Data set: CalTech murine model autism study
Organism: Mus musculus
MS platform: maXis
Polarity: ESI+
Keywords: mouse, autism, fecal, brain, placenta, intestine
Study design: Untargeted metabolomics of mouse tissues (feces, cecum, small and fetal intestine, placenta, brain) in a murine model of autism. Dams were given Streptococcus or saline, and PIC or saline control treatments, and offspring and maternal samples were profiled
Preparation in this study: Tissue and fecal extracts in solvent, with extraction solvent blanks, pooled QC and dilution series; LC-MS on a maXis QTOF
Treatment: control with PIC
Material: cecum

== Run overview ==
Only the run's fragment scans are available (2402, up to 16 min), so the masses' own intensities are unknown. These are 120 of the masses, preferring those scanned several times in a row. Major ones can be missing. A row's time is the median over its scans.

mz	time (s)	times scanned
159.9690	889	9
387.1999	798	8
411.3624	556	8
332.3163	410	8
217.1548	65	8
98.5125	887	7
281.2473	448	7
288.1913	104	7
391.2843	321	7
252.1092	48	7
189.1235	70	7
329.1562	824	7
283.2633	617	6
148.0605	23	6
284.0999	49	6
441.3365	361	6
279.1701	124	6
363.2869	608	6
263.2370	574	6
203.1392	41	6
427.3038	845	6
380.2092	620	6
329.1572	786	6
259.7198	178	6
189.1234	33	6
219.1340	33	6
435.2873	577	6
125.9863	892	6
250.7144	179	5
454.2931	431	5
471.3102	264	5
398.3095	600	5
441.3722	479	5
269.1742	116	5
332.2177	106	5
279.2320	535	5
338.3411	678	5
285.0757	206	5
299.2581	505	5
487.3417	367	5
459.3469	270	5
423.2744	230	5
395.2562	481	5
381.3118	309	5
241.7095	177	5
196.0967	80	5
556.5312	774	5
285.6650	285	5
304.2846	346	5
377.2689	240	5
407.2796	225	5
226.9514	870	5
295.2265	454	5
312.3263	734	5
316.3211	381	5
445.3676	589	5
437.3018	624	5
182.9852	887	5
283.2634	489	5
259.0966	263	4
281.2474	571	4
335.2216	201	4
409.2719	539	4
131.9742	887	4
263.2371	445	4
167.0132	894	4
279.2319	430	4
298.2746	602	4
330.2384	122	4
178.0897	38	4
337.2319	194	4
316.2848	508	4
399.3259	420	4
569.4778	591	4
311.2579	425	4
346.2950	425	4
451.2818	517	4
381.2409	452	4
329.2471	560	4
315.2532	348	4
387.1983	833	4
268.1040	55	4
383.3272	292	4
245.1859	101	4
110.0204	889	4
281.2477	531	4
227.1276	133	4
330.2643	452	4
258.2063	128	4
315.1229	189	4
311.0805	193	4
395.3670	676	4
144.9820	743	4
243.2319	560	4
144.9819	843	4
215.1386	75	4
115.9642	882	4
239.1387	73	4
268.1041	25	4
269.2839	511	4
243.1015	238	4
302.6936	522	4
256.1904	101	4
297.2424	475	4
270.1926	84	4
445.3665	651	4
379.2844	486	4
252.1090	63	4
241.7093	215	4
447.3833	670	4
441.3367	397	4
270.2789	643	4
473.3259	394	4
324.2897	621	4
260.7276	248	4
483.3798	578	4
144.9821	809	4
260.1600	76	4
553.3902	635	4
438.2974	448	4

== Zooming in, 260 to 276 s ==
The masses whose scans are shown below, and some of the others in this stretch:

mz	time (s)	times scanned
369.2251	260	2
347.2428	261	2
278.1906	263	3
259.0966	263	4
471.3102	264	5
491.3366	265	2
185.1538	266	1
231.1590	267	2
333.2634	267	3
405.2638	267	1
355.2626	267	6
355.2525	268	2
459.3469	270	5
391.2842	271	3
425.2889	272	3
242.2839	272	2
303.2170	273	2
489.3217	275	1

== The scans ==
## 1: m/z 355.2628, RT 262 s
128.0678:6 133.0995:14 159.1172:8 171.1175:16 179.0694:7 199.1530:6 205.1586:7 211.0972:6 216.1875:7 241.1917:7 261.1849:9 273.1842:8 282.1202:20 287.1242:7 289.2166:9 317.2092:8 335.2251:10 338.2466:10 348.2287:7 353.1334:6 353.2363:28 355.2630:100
Best ion formula, uncertain: C24H35O2+. A better scan would help confirm this.

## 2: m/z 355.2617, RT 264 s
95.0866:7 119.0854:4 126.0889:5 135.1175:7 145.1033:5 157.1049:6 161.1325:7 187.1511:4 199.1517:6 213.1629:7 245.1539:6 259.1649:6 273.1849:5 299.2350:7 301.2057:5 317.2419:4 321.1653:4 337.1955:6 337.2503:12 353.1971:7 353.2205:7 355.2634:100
Ion formula C24H35O2+; adduct and structure open.

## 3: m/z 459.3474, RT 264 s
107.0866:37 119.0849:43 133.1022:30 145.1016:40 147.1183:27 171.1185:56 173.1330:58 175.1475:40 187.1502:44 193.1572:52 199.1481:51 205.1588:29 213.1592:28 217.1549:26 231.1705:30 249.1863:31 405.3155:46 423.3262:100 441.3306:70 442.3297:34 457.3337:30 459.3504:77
C29H47O4+; most likely C29H46O4 as [M+H]+. No structure assigned. Confidence 0.84.
Annotated peaks: 107.0866 C8H11+ | 119.0849 C9H11+ | 133.1022 C10H13+ | 145.1016 C11H13+ | 173.1330 C13H17+ | 175.1475 C13H19+ | 193.1572 C13H21O+ | 199.1481 C15H19+ | 205.1588 C14H21O+ | 249.1863 C16H25O2+ | 405.3155 C29H41O+ (3 H2O lost) | 423.3262 C29H43O2+ (2 H2O lost) | 459.3504 C29H47O4+ precursor
Structure candidates for C29H46O4 [M+H]+, most likely first: CC(=O)C(C)CCC1=CC2=CCC3C4(C)CC(O)C(O)C(C)(CO)C4CCC3(C)C2(C)CC1, p=0.07 | CC1(CO)CCC2(C=C3C=CC4C5(C)CC(O)C(O)C(C)(CO)C5CCC4(C)C3(C)CC2)C1, p=0.04 | CC12CCC3(CCC4(C)C(=CCC5C6(C)CC(O)C(O)C(C)(CO)C6CCC54C)C3OC1)C2, p=0.03 | something else, p=0.86

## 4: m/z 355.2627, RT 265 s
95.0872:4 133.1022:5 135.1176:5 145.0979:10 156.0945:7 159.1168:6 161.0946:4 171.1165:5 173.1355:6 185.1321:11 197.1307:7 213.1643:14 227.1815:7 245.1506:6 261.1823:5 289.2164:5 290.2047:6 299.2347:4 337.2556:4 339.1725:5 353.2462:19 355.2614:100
Best ion formula, uncertain: C24H35O2+.

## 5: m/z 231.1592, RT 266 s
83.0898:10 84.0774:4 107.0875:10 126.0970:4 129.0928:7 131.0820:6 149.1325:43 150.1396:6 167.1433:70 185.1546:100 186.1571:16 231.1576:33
C12H23O4+; most likely C12H22O4 as [M+H]+. No structure assigned. Confidence 0.83.
Annotated peaks: 149.1325 C11H17+ | 167.1433 C11H19O+ (CH2O2 + H2O lost) | 185.1546 C11H21O2+ (CH2O2 lost) | 231.1576 C12H23O4+ precursor

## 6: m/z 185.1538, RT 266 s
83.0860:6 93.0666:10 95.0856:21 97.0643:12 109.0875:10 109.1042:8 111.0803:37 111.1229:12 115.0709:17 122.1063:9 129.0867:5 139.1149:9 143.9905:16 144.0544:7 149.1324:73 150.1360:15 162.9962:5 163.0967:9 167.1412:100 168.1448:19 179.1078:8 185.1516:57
Losses from the precursor: 2 H2O to 149.1324. Small ions: 95.0856 C7H11+, 83.0860 C6H11+.

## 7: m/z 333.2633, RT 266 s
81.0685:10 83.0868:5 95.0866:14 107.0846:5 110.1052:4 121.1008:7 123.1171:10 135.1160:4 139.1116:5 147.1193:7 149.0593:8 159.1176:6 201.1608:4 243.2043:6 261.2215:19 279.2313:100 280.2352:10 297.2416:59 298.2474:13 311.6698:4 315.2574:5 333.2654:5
C18H37O5+; most likely C18H36O5 as [M+H]+. No structure assigned. Confidence 0.97. Class: Fatty Acyls.
Annotated peaks: 83.0868 C6H11+ | 95.0866 C7H11+ | 107.0846 C8H11+ | 121.1008 C9H13+ | 123.1171 C9H15+ | 135.1160 C10H15+ | 139.1116 C9H15O+ | 159.1176 C12H15+ | 261.2215 C18H29O+ | 279.2313 C18H31O2+ (3 H2O lost) | 297.2416 C18H33O3+ (2 H2O lost) | 333.2654 C18H37O5+ precursor

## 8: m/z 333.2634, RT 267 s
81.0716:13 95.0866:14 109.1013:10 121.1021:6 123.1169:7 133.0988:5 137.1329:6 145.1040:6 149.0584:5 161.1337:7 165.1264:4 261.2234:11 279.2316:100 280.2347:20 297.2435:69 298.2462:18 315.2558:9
C18H37O5+; most likely C18H36O5 as [M+H]+. No structure assigned. Confidence 0.98.
Annotated peaks: 95.0866 C7H11+ | 109.1013 C8H13+ | 121.1021 C9H13+ | 123.1169 C9H15+ | 137.1329 C10H17+ | 161.1337 C12H17+ | 165.1264 C11H17O+ | 261.2234 C18H29O+ | 279.2316 C18H31O2+ (3 H2O lost) | 297.2435 C18H33O3+ (2 H2O lost)

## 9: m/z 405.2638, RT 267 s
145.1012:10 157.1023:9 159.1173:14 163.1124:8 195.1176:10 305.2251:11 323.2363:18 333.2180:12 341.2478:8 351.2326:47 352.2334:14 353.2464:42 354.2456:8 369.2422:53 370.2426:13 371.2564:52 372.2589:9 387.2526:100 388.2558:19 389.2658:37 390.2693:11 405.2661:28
Ion formula C24H37O5+; adduct and structure open. Confidence 1.00.
Annotated peaks: 145.1012 C11H13+ | 157.1023 C12H13+ | 159.1173 C12H15+ | 163.1124 C11H15O+ | 195.1176 C15H15+ | 305.2251 C23H29+ | 323.2363 C23H31O+ | 341.2478 C23H33O2+ (CH2O2 + H2O lost) | 351.2326 C24H31O2+ (3 H2O lost) | 369.2422 C24H33O3+ (2 H2O lost) | 387.2526 C24H35O4+ (H2O lost) | 405.2661 C24H37O5+ precursor

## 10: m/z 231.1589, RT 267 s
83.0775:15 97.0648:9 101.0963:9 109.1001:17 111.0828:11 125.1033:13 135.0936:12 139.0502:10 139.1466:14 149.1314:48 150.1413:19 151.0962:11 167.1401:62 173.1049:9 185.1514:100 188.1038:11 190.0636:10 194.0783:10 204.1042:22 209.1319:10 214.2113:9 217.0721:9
C12H23O4+; most likely C12H22O4 as [M+H]+. No structure assigned.

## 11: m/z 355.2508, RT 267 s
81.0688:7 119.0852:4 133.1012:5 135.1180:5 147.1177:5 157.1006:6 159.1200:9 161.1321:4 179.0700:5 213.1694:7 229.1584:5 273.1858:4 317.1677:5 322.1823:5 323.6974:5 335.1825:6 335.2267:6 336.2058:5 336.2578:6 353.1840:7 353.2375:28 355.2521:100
Small ions: 161.1321 C12H17+, 147.1177 C11H15+, 135.1180 C10H15+, 133.1012 C10H13+, 119.0852 C9H11+.

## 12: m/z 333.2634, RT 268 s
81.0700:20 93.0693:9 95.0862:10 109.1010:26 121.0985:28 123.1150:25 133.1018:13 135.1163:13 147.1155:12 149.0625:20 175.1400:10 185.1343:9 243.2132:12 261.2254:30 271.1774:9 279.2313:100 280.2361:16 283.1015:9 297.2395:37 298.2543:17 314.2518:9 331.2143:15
C18H37O5+; most likely C18H36O5 as [M+H]+. No structure assigned.

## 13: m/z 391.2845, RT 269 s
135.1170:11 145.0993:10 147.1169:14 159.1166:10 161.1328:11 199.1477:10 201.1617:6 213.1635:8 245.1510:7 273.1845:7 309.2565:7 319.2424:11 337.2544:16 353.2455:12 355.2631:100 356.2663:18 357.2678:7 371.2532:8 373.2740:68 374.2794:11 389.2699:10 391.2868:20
Ion formula C24H39O4+; adduct and structure open. Confidence 1.00.
Annotated peaks: 135.1170 C10H15+ | 147.1169 C11H15+ | 159.1166 C12H15+ | 161.1328 C12H17+ | 199.1477 C15H19+ | 213.1635 C16H21+ | 273.1845 C18H25O2+ | 309.2565 C23H33+ | 319.2424 C24H31+ | 337.2544 C24H33O+ (3 H2O lost) | 355.2631 C24H35O2+ (2 H2O lost) | 373.2740 C24H37O3+ (H2O lost) | 391.2868 C24H39O4+ precursor

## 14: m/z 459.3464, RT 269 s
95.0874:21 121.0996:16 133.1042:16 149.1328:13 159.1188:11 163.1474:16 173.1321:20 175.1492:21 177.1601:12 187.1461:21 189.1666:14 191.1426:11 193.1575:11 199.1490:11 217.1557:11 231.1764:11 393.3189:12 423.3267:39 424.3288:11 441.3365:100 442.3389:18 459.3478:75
Ion formula C29H47O4+; adduct and structure open. Confidence 0.99.
Annotated peaks: 149.1328 C11H17+ | 163.1474 C12H19+ | 173.1321 C13H17+ | 175.1492 C13H19+ | 191.1426 C13H19O+ | 193.1575 C13H21O+ | 199.1490 C15H19+ | 423.3267 C29H43O2+ (2 H2O lost) | 441.3365 C29H45O3+ (H2O lost) | 459.3478 C29H47O4+ precursor
Structure candidates for C29H46O4 [M+H]+, most likely first: Platanic acid, CC(=O)C1CCC2(C(=O)O)CCC3(C)C(CCC4C5(C)CCC(O)C(C)(C)C5CCC43C)C12, p=0.18 | something else, p=0.82

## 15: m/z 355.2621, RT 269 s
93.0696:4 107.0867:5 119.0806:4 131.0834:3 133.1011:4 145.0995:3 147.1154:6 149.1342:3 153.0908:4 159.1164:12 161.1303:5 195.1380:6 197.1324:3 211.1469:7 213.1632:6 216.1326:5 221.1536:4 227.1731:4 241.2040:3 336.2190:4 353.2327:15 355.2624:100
Best ion formula, uncertain: C24H35O2+. Possibly formed in the source.

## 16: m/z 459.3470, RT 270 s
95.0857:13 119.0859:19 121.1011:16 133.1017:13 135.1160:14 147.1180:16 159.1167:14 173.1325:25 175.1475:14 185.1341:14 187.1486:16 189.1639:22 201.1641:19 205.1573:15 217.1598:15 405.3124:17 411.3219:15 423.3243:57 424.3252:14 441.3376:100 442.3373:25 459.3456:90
Ion formula C29H47O4+; adduct and structure open. Confidence 0.99.
Annotated peaks: 95.0857 C7H11+ | 119.0859 C9H11+ | 121.1011 C9H13+ | 133.1017 C10H13+ | 135.1160 C10H15+ | 147.1180 C11H15+ | 159.1167 C12H15+ | 173.1325 C13H17+ | 175.1475 C13H19+ | 187.1486 C14H19+ | 189.1639 C14H21+ | 201.1641 C15H21+ | 205.1573 C14H21O+ | 217.1598 C15H21O+ | 405.3124 C29H41O+ (3 H2O lost) | 423.3243 C29H43O2+ (2 H2O lost) | 441.3376 C29H45O3+ (H2O lost) | 459.3456 C29H47O4+ precursor

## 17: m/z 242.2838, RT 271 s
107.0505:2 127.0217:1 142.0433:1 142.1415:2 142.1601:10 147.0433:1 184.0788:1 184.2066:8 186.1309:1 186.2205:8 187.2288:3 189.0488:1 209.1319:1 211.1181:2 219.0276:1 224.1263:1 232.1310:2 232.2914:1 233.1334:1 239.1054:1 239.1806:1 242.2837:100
Ion formula C16H36N+; adduct and structure open. Confidence 1.00.
Annotated peaks: 142.1601 C9H20N+ | 184.2066 C12H26N+ (C4H10 lost) | 186.2205 C12H28N+ (C4H8 lost) | 242.2837 C16H36N+ precursor

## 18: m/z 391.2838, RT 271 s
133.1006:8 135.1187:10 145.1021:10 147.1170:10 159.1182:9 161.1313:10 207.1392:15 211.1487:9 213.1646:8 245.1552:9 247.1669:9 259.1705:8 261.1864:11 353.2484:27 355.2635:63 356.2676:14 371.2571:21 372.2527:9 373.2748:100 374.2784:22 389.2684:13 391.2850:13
Ion formula C24H39O4+; adduct and structure open. Confidence 1.00.
Annotated peaks: 133.1006 C10H13+ | 145.1021 C11H13+ | 147.1170 C11H15+ | 161.1313 C12H17+ | 207.1392 C13H19O2+ | 211.1487 C16H19+ | 213.1646 C16H21+ | 245.1552 C16H21O2+ | 259.1705 C17H23O2+ | 261.1864 C17H25O2+ | 355.2635 C24H35O2+ (2 H2O lost) | 373.2748 C24H37O3+ (H2O lost) | 391.2850 C24H39O4+ precursor

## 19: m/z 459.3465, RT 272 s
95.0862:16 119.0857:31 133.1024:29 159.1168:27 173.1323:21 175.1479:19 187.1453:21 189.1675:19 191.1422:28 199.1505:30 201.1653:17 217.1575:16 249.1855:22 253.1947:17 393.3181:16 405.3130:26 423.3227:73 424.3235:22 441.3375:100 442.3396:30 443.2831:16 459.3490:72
C29H47O4+; most likely C29H46O4 as [M+H]+. No structure assigned. Confidence 0.84.
Annotated peaks: 95.0862 C7H11+ | 119.0857 C9H11+ | 133.1024 C10H13+ | 159.1168 C12H15+ | 173.1323 C13H17+ | 175.1479 C13H19+ | 191.1422 C13H19O+ | 201.1653 C15H21+ | 217.1575 C15H21O+ | 249.1855 C16H25O2+ | 253.1947 C19H25+ | 393.3181 C28H41O+ | 405.3130 C29H41O+ (3 H2O lost) | 423.3227 C29H43O2+ (2 H2O lost) | 441.3375 C29H45O3+ (H2O lost) | 459.3490 C29H47O4+ precursor

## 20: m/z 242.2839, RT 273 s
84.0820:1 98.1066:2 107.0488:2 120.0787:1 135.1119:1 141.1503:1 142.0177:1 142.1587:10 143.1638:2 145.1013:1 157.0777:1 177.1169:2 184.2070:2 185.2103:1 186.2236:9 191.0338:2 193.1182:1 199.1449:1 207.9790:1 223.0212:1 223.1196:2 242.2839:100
[M]+ of C16H36N, probably Tetrabutylammonium, CCCC[N+](CCCC)(CCCC)CCCC.

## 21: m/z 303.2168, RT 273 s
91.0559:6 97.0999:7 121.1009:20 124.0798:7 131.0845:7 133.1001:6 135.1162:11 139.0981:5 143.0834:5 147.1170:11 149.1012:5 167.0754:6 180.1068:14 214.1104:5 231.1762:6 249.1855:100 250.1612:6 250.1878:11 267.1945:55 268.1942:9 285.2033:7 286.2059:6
C16H31O5+; most likely C16H30O5 as [M+H]+. No structure assigned. Confidence 0.82.
Annotated peaks: 97.0999 C7H13+ | 121.1009 C9H13+ | 131.0845 C10H11+ | 133.1001 C10H13+ | 135.1162 C10H15+ | 147.1170 C11H15+ | 249.1855 C16H25O2+ (3 H2O lost) | 267.1945 C16H27O3+ (2 H2O lost)
Structure candidates for C16H30O5 [M+H]+, most likely first: 3-hydroxyhexadecanedioic acid, O=C(O)CCCCCCCCCCCCC(O)CC(=O)O, p=0.09 | 5-hydroxyhexadecanedioic acid, O=C(O)CCCCCCCCCCC(O)CCCC(=O)O, p=0.04 | something else, p=0.87

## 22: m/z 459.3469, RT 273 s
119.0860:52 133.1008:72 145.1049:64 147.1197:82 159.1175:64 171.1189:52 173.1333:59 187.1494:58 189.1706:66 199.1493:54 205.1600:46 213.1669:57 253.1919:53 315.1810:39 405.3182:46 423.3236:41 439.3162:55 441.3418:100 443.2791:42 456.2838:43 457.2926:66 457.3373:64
Ion formula C29H47O4+; adduct and structure open. Much of the strong signal is not assigned to this ion.

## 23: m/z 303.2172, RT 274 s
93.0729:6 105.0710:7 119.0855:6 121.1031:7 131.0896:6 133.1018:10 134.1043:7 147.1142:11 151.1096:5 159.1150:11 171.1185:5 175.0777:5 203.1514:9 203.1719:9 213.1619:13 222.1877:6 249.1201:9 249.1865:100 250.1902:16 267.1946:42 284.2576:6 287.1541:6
Best ion formula, uncertain: C16H31O5+. Confidence 0.84.
Annotated peaks: 105.0710 C8H9+ | 119.0855 C9H11+ | 133.1018 C10H13+ | 249.1865 C16H25O2+ (3 H2O lost) | 267.1946 C16H27O3+ (2 H2O lost)

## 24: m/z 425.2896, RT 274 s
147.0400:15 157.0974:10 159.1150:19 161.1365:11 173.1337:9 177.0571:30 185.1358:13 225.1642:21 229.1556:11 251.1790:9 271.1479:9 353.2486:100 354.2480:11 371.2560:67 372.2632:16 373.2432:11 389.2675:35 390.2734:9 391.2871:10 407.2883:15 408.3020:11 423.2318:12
C24H41O6+; most likely C24H40O6 as [M+H]+. No structure assigned. Confidence 0.82.
Annotated peaks: 173.1337 C13H17+ | 225.1642 C17H21+ | 353.2486 C24H33O2+ | 371.2560 C24H35O3+ (3 H2O lost) | 389.2675 C24H37O4+ (2 H2O lost)

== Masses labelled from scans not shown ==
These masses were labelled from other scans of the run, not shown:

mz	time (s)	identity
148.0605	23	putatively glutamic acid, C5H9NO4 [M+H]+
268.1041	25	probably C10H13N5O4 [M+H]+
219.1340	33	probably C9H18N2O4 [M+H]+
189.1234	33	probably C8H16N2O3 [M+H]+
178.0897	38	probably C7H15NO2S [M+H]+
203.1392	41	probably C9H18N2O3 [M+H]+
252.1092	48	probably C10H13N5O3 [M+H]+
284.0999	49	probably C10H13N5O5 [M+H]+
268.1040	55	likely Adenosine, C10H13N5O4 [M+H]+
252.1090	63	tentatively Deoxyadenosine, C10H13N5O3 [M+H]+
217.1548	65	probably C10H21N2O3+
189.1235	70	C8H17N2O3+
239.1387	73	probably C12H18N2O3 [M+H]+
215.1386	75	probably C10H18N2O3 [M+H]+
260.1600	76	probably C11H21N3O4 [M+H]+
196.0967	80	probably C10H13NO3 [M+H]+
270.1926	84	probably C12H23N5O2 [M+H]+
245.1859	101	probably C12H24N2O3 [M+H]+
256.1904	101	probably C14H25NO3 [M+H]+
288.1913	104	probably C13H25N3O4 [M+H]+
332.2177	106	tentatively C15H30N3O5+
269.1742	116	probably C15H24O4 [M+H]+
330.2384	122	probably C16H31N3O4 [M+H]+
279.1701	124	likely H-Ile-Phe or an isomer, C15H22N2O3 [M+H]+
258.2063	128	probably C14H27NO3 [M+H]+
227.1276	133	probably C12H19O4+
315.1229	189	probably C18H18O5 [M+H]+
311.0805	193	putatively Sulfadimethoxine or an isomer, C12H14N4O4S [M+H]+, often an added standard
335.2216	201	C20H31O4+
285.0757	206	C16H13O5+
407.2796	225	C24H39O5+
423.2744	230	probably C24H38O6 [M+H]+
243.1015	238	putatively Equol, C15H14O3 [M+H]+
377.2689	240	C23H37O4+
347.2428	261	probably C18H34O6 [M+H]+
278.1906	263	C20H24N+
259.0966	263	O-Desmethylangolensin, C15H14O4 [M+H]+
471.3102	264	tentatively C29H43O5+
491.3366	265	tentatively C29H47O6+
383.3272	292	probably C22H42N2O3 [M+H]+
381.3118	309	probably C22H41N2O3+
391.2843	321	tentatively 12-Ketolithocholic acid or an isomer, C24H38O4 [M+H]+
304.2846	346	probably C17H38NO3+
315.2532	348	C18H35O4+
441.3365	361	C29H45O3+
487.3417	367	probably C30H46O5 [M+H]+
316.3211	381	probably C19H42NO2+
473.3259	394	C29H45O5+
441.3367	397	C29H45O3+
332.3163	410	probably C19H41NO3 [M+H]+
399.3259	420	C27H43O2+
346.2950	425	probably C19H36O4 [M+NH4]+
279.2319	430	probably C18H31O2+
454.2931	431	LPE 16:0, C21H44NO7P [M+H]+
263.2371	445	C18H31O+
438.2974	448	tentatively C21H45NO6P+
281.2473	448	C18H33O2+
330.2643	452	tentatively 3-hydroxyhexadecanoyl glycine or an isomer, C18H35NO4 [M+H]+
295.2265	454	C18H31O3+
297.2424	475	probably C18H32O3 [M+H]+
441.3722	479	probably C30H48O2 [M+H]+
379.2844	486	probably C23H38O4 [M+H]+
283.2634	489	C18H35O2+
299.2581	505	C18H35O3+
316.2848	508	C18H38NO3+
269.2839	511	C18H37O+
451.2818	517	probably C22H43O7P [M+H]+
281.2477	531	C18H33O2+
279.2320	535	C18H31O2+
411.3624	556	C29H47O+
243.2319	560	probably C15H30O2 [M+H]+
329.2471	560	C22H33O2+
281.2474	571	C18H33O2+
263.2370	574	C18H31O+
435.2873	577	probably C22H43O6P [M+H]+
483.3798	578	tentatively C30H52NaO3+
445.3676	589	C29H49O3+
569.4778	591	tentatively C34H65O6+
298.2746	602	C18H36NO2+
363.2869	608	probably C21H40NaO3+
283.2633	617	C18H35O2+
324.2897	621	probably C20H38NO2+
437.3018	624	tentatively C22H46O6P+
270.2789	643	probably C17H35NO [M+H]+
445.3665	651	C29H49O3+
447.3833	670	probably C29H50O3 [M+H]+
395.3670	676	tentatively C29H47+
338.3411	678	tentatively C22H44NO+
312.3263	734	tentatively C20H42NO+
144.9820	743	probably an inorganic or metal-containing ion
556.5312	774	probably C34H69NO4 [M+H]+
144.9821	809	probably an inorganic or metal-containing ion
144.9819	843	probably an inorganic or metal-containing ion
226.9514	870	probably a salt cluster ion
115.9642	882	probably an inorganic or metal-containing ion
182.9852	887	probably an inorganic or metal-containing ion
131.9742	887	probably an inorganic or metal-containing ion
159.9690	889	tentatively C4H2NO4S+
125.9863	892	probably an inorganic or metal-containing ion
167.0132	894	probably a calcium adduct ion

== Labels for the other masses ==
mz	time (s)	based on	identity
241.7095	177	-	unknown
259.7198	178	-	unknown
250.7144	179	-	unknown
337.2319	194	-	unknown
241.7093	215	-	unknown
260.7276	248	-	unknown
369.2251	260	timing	probably [M+Na]+ of the molecule that gives 347.2428 (C18H34O6)
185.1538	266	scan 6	unknown
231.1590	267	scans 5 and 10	probably C12H22O4 [M+H]+
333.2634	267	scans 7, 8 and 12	probably C18H36O5 [M+H]+
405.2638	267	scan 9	C24H37O5+
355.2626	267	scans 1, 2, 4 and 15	tentatively C24H35O2+
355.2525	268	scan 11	unknown
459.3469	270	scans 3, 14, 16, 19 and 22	probably C29H46O4 [M+H]+
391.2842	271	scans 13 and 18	C24H39O4+
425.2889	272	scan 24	probably C24H40O6 [M+H]+
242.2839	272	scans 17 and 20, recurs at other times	likely Tetrabutylammonium, C16H36N [M]+, usually a lab contaminant (perhaps background, or a peak's tail)
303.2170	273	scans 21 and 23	probably C16H30O5 [M+H]+
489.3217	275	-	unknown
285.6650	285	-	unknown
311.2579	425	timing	probably [M+H-H2O]+ of the molecule that gives 346.2950 (C19H36O4)
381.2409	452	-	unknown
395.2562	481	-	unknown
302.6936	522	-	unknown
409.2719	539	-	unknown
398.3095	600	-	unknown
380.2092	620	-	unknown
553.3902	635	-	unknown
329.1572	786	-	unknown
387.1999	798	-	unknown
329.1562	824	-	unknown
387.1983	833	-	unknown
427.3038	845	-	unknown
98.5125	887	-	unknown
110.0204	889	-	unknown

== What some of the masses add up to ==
- At 261 s, 2 masses probably come from one molecule, C18H34O6: 347.2428 [M+H]+ and 369.2251 [M+Na]+.
- At 425 s, 2 masses probably come from one molecule, C19H36O4: 346.2950 [M+NH4]+ and 311.2579 [M+H-H2O]+.